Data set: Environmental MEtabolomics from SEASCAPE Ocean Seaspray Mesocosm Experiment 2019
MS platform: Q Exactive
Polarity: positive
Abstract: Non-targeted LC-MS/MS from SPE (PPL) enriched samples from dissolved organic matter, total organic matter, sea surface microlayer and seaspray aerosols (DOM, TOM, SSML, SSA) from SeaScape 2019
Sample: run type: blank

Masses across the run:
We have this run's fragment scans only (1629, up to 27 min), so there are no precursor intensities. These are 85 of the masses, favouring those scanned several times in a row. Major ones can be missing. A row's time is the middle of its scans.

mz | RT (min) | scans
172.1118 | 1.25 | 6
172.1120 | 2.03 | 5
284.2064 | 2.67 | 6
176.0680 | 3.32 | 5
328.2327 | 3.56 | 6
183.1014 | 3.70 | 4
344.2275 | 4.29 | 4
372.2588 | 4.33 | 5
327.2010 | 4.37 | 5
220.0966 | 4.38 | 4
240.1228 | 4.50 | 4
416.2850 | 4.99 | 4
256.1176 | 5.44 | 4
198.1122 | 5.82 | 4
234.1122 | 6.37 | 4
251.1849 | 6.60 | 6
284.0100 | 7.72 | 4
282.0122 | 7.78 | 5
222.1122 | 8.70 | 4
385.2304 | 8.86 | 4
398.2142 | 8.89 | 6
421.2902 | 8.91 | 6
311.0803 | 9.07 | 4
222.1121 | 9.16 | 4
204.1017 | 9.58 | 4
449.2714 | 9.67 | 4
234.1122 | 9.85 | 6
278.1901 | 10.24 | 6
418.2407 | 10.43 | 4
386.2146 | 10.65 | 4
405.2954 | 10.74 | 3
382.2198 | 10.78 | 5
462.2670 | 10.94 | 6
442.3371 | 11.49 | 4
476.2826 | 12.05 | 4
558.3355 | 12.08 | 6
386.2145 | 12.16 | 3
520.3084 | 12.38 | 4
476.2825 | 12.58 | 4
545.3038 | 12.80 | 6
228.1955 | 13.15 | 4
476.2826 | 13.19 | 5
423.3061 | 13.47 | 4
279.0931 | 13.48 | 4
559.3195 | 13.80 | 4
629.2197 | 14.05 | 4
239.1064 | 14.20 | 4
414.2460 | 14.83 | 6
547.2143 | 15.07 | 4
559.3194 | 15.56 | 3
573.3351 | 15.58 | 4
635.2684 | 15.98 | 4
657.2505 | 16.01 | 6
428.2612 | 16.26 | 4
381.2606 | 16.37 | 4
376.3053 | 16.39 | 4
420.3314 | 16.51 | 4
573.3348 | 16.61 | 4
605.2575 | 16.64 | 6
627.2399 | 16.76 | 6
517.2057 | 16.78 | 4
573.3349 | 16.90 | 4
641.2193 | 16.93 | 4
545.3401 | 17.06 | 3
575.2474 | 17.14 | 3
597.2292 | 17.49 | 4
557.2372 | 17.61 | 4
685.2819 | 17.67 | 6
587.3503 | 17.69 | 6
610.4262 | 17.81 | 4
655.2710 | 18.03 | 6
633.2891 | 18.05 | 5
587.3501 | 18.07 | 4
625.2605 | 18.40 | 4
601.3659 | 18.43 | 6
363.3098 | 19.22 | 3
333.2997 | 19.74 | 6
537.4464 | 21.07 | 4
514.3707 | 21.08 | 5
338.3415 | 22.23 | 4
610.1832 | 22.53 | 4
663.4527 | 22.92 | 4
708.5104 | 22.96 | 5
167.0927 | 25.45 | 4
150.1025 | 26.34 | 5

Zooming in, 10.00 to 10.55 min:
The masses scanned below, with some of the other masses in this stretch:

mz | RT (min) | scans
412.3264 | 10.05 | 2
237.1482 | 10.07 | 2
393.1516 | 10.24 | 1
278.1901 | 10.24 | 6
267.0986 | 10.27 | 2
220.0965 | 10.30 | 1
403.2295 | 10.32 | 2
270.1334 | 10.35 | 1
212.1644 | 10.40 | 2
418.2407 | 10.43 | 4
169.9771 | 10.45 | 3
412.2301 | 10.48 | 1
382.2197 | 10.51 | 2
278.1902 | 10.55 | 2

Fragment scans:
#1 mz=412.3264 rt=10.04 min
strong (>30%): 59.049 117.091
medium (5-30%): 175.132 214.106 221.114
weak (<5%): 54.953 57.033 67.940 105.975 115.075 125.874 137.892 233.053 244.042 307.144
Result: Likely formula C20H42O7 ([M+NH4]+, ion C20H46NO7+). Likely class: Organooxygen compounds.
Fragment ions: 57.033 C3H5O+; 59.049 C3H7O+; 115.075 C6H11O2+; 117.091 C6H13O2+; 175.132 C9H19O3+
Structure candidates for C20H42O7 [M+NH4]+, most likely first: CCOC(C)COC(C)COC(C)COC(C)COC(C)COC(C)CO (0.24); CCOCC(C)OCC(C)OCC(C)OCC(C)OCC(C)OCC(C)O (0.20); other (0.56)

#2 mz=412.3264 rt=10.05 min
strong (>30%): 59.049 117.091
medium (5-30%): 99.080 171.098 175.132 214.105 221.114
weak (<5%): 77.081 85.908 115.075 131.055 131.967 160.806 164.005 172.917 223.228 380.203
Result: Likely formula C20H42O7 ([M+NH4]+, ion C20H46NO7+). Likely class: Organooxygen compounds. A better scan would help confirm this.
Fragment ions: 59.049 C3H7O+; 99.080 C6H11O+; 115.075 C6H11O2+; 117.091 C6H13O2+; 175.132 C9H19O3+
Structure candidates for C20H42O7 [M+NH4]+, most likely first: CCOC(C)COC(C)COC(C)COC(C)COC(C)COC(C)CO (0.25); CCOCC(C)OCC(C)OCC(C)OCC(C)OCC(C)OCC(C)O (0.25); other (0.50)

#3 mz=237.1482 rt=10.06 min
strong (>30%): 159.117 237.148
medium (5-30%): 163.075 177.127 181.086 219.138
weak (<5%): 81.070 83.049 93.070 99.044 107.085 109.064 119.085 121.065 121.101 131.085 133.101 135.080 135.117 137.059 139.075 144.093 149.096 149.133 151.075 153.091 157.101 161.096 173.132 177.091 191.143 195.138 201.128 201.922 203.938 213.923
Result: Ion formula C14H21O3+; adduct and structure open.
Fragment ions: 93.070 C7H9+; 99.044 C5H7O2+; 109.064 C7H9O+; 119.085 C9H11+; 121.065 C8H9O+; 121.101 C9H13+; 131.085 C10H11+; 133.101 C10H13+; 135.080 C9H11O+; 135.117 C10H15+; 137.059 C8H9O2+; 139.075 C8H11O2+ loss of C6H10O; 149.096 C10H13O+ loss of C4H8O2; 149.133 C11H17+ loss of C3H4O3; 151.075 C9H11O2+ loss of C5H10O; 153.091 C9H13O2+ loss of C5H8O; 159.117 C12H15+ loss of C2H6O3; 161.096 C11H13O+ loss of C3H8O2; 163.075 C10H11O2+ loss of C4H10O; 173.132 C13H17+ loss of CH2O2 + H2O; 177.127 C12H17O+ loss of C2H4O2; 181.086 C10H13O3+ loss of C4H8; 191.143 C13H19O+ loss of CH2O2; 201.128 C14H17O+ loss of 2 H2O; 219.138 C14H19O2+ loss of H2O; 237.148 C14H21O3+ precursor

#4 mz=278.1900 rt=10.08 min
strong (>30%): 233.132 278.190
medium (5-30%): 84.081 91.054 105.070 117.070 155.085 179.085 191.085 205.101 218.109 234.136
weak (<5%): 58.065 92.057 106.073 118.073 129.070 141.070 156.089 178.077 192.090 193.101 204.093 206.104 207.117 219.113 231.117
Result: Putatively Amitriptyline (C20H23N, [M+H]+): CN(C)CCC=C1c2ccccc2CCc2ccccc21 Isomers are not excluded. Belongs to Dibenzocycloheptenes.
Fragment ions: 58.065 C3H8N+ dimethyliminium; 84.081 C5H10N+; 91.054 C7H7+ benzyl/tropylium; 105.070 C8H9+; 117.070 C9H9+; 129.070 C10H9+; 141.070 C11H9+; 155.085 C12H11+; 179.085 C14H11+ loss of C6H13N; 191.085 C15H11+ loss of C5H13N; 193.101 C15H13+ loss of C5H11N; 205.101 C16H13+ from *C=C1c2ccccc2CCc2ccccc21; 207.117 C16H15+ from *C=C1c2ccccc2CCc2ccccc21; 233.132 C18H17+ loss of C2H7N; 278.190 C20H24N+ precursor

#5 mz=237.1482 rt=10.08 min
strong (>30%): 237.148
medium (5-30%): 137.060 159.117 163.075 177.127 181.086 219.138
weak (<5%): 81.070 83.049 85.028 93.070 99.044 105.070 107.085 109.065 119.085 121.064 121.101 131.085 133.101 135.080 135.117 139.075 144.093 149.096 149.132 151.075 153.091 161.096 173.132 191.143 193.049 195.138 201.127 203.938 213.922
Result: Ion formula C14H21O3+; adduct and structure open.
Fragment ions: 81.070 C6H9+; 83.049 C5H7O+; 93.070 C7H9+; 99.044 C5H7O2+; 107.085 C8H11+; 109.065 C7H9O+; 119.085 C9H11+; 121.064 C8H9O+; 121.101 C9H13+; 131.085 C10H11+; 133.101 C10H13+; 135.080 C9H11O+; 135.117 C10H15+; 137.060 C8H9O2+; 139.075 C8H11O2+ loss of C6H10O; 149.096 C10H13O+ loss of C4H8O2; 149.132 C11H17+ loss of C3H4O3; 151.075 C9H11O2+ loss of C5H10O; 153.091 C9H13O2+ loss of C5H8O; 159.117 C12H15+ loss of C2H6O3; 161.096 C11H13O+ loss of C3H8O2; 163.075 C10H11O2+ loss of C4H10O; 173.132 C13H17+ loss of CH2O2 + H2O; 177.127 C12H17O+ loss of C2H4O2; 181.086 C10H13O3+ loss of C4H8; 191.143 C13H19O+ loss of CH2O2; 201.127 C14H17O+ loss of 2 H2O; 219.138 C14H19O2+ loss of H2O; 237.148 C14H21O3+ precursor

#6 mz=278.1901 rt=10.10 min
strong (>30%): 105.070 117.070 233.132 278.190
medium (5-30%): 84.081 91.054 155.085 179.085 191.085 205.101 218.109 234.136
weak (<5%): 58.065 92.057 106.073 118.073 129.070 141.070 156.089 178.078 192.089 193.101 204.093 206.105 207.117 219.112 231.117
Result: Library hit: Amitriptyline; C20H23N; [M+H]+; CN(C)CCC=C1c2ccccc2CCc2ccccc21. A positional isomer or stereoisomer could give the same spectrum.
Fragment ions: 58.065 C3H8N+ dimethyliminium; 84.081 C5H10N+; 91.054 C7H7+ benzyl/tropylium; 105.070 C8H9+; 117.070 C9H9+; 129.070 C10H9+; 141.070 C11H9+; 155.085 C12H11+; 179.085 C14H11+ loss of C6H13N; 191.085 C15H11+ loss of C5H13N; 193.101 C15H13+ loss of C5H11N; 205.101 C16H13+ from *C=C1c2ccccc2CCc2ccccc21; 207.117 C16H15+ from *C=C1c2ccccc2CCc2ccccc21; 218.109 C17H14+•; 233.132 C18H17+ loss of C2H7N; 278.190 C20H24N+ precursor

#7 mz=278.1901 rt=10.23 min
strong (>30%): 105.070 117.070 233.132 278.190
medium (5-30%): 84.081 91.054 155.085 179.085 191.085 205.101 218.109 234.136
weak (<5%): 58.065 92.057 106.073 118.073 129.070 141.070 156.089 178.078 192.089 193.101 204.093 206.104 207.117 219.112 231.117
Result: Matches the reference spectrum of Amitriptyline. Formula C20H23N, ion [M+H]+, structure CN(C)CCC=C1c2ccccc2CCc2ccccc21. (Dibenzocycloheptenes).
Fragment ions: 58.065 C3H8N+ dimethyliminium; 84.081 C5H10N+; 91.054 C7H7+ benzyl/tropylium; 105.070 C8H9+; 117.070 C9H9+; 129.070 C10H9+; 141.070 C11H9+; 155.085 C12H11+; 179.085 C14H11+ loss of C6H13N; 191.085 C15H11+ loss of C5H13N; 193.101 C15H13+ loss of C5H11N; 205.101 C16H13+ from *C=C1c2ccccc2CCc2ccccc21; 207.117 C16H15+ from *C=C1c2ccccc2CCc2ccccc21; 233.132 C18H17+ loss of C2H7N; 278.190 C20H24N+ precursor

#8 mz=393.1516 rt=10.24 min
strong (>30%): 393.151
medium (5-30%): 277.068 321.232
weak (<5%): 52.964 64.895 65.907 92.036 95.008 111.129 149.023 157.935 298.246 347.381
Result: Ion formula probably C18H26NaO8+.

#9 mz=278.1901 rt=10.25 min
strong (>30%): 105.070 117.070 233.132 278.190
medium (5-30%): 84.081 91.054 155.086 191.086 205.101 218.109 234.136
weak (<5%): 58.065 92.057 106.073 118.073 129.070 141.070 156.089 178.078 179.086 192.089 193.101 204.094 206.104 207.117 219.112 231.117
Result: Level 2: Amitriptyline | C20H23N | [M+H]+ | CN(C)CCC=C1c2ccccc2CCc2ccccc21 Stereochemistry is not determined.
Fragment ions: 58.065 C3H8N+ dimethyliminium; 84.081 C5H10N+; 91.054 C7H7+ benzyl/tropylium; 105.070 C8H9+; 117.070 C9H9+; 129.070 C10H9+; 141.070 C11H9+; 155.086 C12H11+; 179.086 C14H11+ loss of C6H13N; 191.086 C15H11+ loss of C5H13N; 193.101 C15H13+ loss of C5H11N; 205.101 C16H13+ from *C=C1c2ccccc2CCc2ccccc21; 207.117 C16H15+ from *C=C1c2ccccc2CCc2ccccc21; 233.132 C18H17+ loss of C2H7N; 278.190 C20H24N+ precursor

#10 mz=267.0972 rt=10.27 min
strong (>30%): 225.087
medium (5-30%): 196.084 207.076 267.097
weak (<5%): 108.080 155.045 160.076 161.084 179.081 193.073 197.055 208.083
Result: Likely formula C12H14N2O5 ([M+H]+, ion C12H15N2O5+).
Fragment ions: 179.081 C9H11N2O2+ loss of C3H4O3; 207.076 C10H11N2O3+ loss of C2H4O2; 225.087 C10H13N2O4+ loss of C2H2O; 267.097 C12H15N2O5+ precursor

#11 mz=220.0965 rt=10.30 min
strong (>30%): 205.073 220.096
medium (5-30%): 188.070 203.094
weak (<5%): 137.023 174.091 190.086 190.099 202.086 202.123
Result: Ion formula C12H14NO3+; adduct and structure open.
Fragment ions: 174.091 C11H12NO+ loss of CH2O2; 188.070 C11H10NO2+ loss of CH4O; 205.073 C11H11NO3+•; 220.096 C12H14NO3+ precursor

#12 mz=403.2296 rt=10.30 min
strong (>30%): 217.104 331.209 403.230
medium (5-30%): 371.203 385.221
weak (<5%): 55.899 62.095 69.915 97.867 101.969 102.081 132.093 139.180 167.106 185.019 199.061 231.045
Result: Likely formula C18H36O8 ([M+Na]+, ion C18H36NaO8+).
Fragment ions: 217.104 C8H18NaO5+; 331.209 C15H32NaO6+ loss of C3H4O2; 371.203 C17H32NaO7+ loss of CH4O; 403.230 C18H36NaO8+ precursor
Structure candidates for C18H36O8 [M+Na]+, most likely first: CCC(C)COCCOCCOCCOCCOCCOCCC(=O)O (0.09); CCCCCOCCOCCOCCOCCOCCOCCC(=O)O (0.05); other (0.86)

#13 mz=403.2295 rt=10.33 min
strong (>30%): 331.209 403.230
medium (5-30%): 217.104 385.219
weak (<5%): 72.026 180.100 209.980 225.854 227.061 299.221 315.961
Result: Likely formula C18H36O8 ([M+Na]+, ion C18H36NaO8+). Likely class: Carboxylic acids and derivatives.
Fragment ions: 217.104 C8H18NaO5+; 331.209 C15H32NaO6+ loss of C3H4O2; 385.219 C18H34NaO7+ loss of H2O; 403.230 C18H36NaO8+ precursor
Structure candidates for C18H36O8 [M+Na]+, most likely first: CCC(C)COCCOCCOCCOCCOCCOCCC(=O)O (0.09); CCCCCOCCOCCOCCOCCOCCOCCC(=O)O (0.05); other (0.86)

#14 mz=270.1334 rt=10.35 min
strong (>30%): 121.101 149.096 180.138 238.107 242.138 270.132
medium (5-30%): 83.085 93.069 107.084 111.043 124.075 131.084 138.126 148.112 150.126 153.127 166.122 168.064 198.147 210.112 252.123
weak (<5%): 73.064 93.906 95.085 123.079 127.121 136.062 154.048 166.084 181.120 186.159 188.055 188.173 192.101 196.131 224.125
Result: Ion formula C13H20NO5+; adduct and structure open.
Fragment ions: 83.085 C6H11+; 93.069 C7H9+; 95.085 C7H11+; 121.101 C9H13+; 124.075 C7H10NO+; 131.084 C10H11+; 148.112 C10H14N+; 149.096 C10H13O+; 150.126 C10H16N+; 153.127 C10H17O+; 166.122 C10H16NO+; 180.138 C11H18NO+ loss of C2H2O4; 192.101 C11H14NO2+ loss of C2H6O3; 210.112 C11H16NO3+ loss of C2H4O2; 238.107 C12H16NO4+ loss of CH4O; 242.138 C12H20NO4+ loss of CO; 252.123 C13H18NO4+ loss of H2O; 270.132 C13H20NO5+ precursor

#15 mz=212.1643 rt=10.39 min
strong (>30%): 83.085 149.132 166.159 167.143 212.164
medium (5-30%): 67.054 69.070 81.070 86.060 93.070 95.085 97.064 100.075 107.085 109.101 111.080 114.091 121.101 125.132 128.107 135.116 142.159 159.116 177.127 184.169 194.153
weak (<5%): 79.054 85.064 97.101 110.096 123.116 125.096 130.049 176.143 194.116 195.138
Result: Ion formula C12H22NO2+; adduct and structure open.
Fragment ions: 67.054 C5H7+; 69.070 C5H9+; 81.070 C6H9+; 83.085 C6H11+; 85.064 C5H9O+; 86.060 C4H8NO+; 93.070 C7H9+; 95.085 C7H11+; 97.064 C6H9O+; 100.075 C5H10NO+; 107.085 C8H11+; 109.101 C8H13+; 110.096 C7H12N+; 111.080 C7H11O+; 114.091 C6H12NO+ loss of C6H10O; 121.101 C9H13+ loss of C3H9NO2; 123.116 C9H15+ loss of C3H7NO2; 125.096 C8H13O+ loss of C4H9NO; 125.132 C9H17+ loss of C3H5NO2; 128.107 C7H14NO+ loss of C5H8O; 135.116 C10H15+ loss of C2H7NO2; 142.159 C9H20N+ loss of C3H2O2; 149.132 C11H17+ loss of CH5NO2; 159.116 C12H15+ loss of 2 H2O + NH3; 166.159 C11H20N+ loss of CH2O2; 167.143 C11H19O+ loss of CH3NO; 177.127 C12H17O+ loss of H2O + NH3; 184.169 C11H22NO+ loss of CO; 194.153 C12H20NO+ loss of H2O; 212.164 C12H22NO2+ precursor

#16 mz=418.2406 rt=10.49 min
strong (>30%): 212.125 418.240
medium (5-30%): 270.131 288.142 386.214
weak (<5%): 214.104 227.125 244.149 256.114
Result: Ion formula C18H37NNaO8+; adduct and structure open. Another ion of the same compound would help confirm this.
Fragment ions: 212.125 C9H19NNaO3+; 270.131 C11H21NNaO5+; 288.142 C11H23NNaO6+; 386.214 C17H33NNaO7+ loss of CH4O; 418.240 C18H37NNaO8+ precursor

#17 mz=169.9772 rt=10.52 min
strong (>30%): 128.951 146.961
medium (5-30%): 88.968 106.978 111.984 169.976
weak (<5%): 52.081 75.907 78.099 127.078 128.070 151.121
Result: Reads as inorganic or metal-containing ion.

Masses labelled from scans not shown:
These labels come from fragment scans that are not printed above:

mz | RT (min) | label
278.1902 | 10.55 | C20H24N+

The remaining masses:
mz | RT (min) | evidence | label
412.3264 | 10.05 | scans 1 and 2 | probably C20H42O7 [M+NH4]+
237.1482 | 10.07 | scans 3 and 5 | C14H21O3+
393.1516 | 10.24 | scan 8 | tentatively C18H26NaO8+
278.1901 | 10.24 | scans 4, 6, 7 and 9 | putatively Amitriptyline, C20H23N [M+H]+
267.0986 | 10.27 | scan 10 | probably C12H14N2O5 [M+H]+
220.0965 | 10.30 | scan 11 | C12H14NO3+
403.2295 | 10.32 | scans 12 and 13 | probably C18H36O8 [M+Na]+
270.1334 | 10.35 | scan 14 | C13H20NO5+
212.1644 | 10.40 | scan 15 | C12H22NO2+
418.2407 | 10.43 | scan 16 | probably C18H37NNaO8+
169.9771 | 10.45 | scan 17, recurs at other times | probably an inorganic or metal-containing ion (perhaps background, or a peak's tail)
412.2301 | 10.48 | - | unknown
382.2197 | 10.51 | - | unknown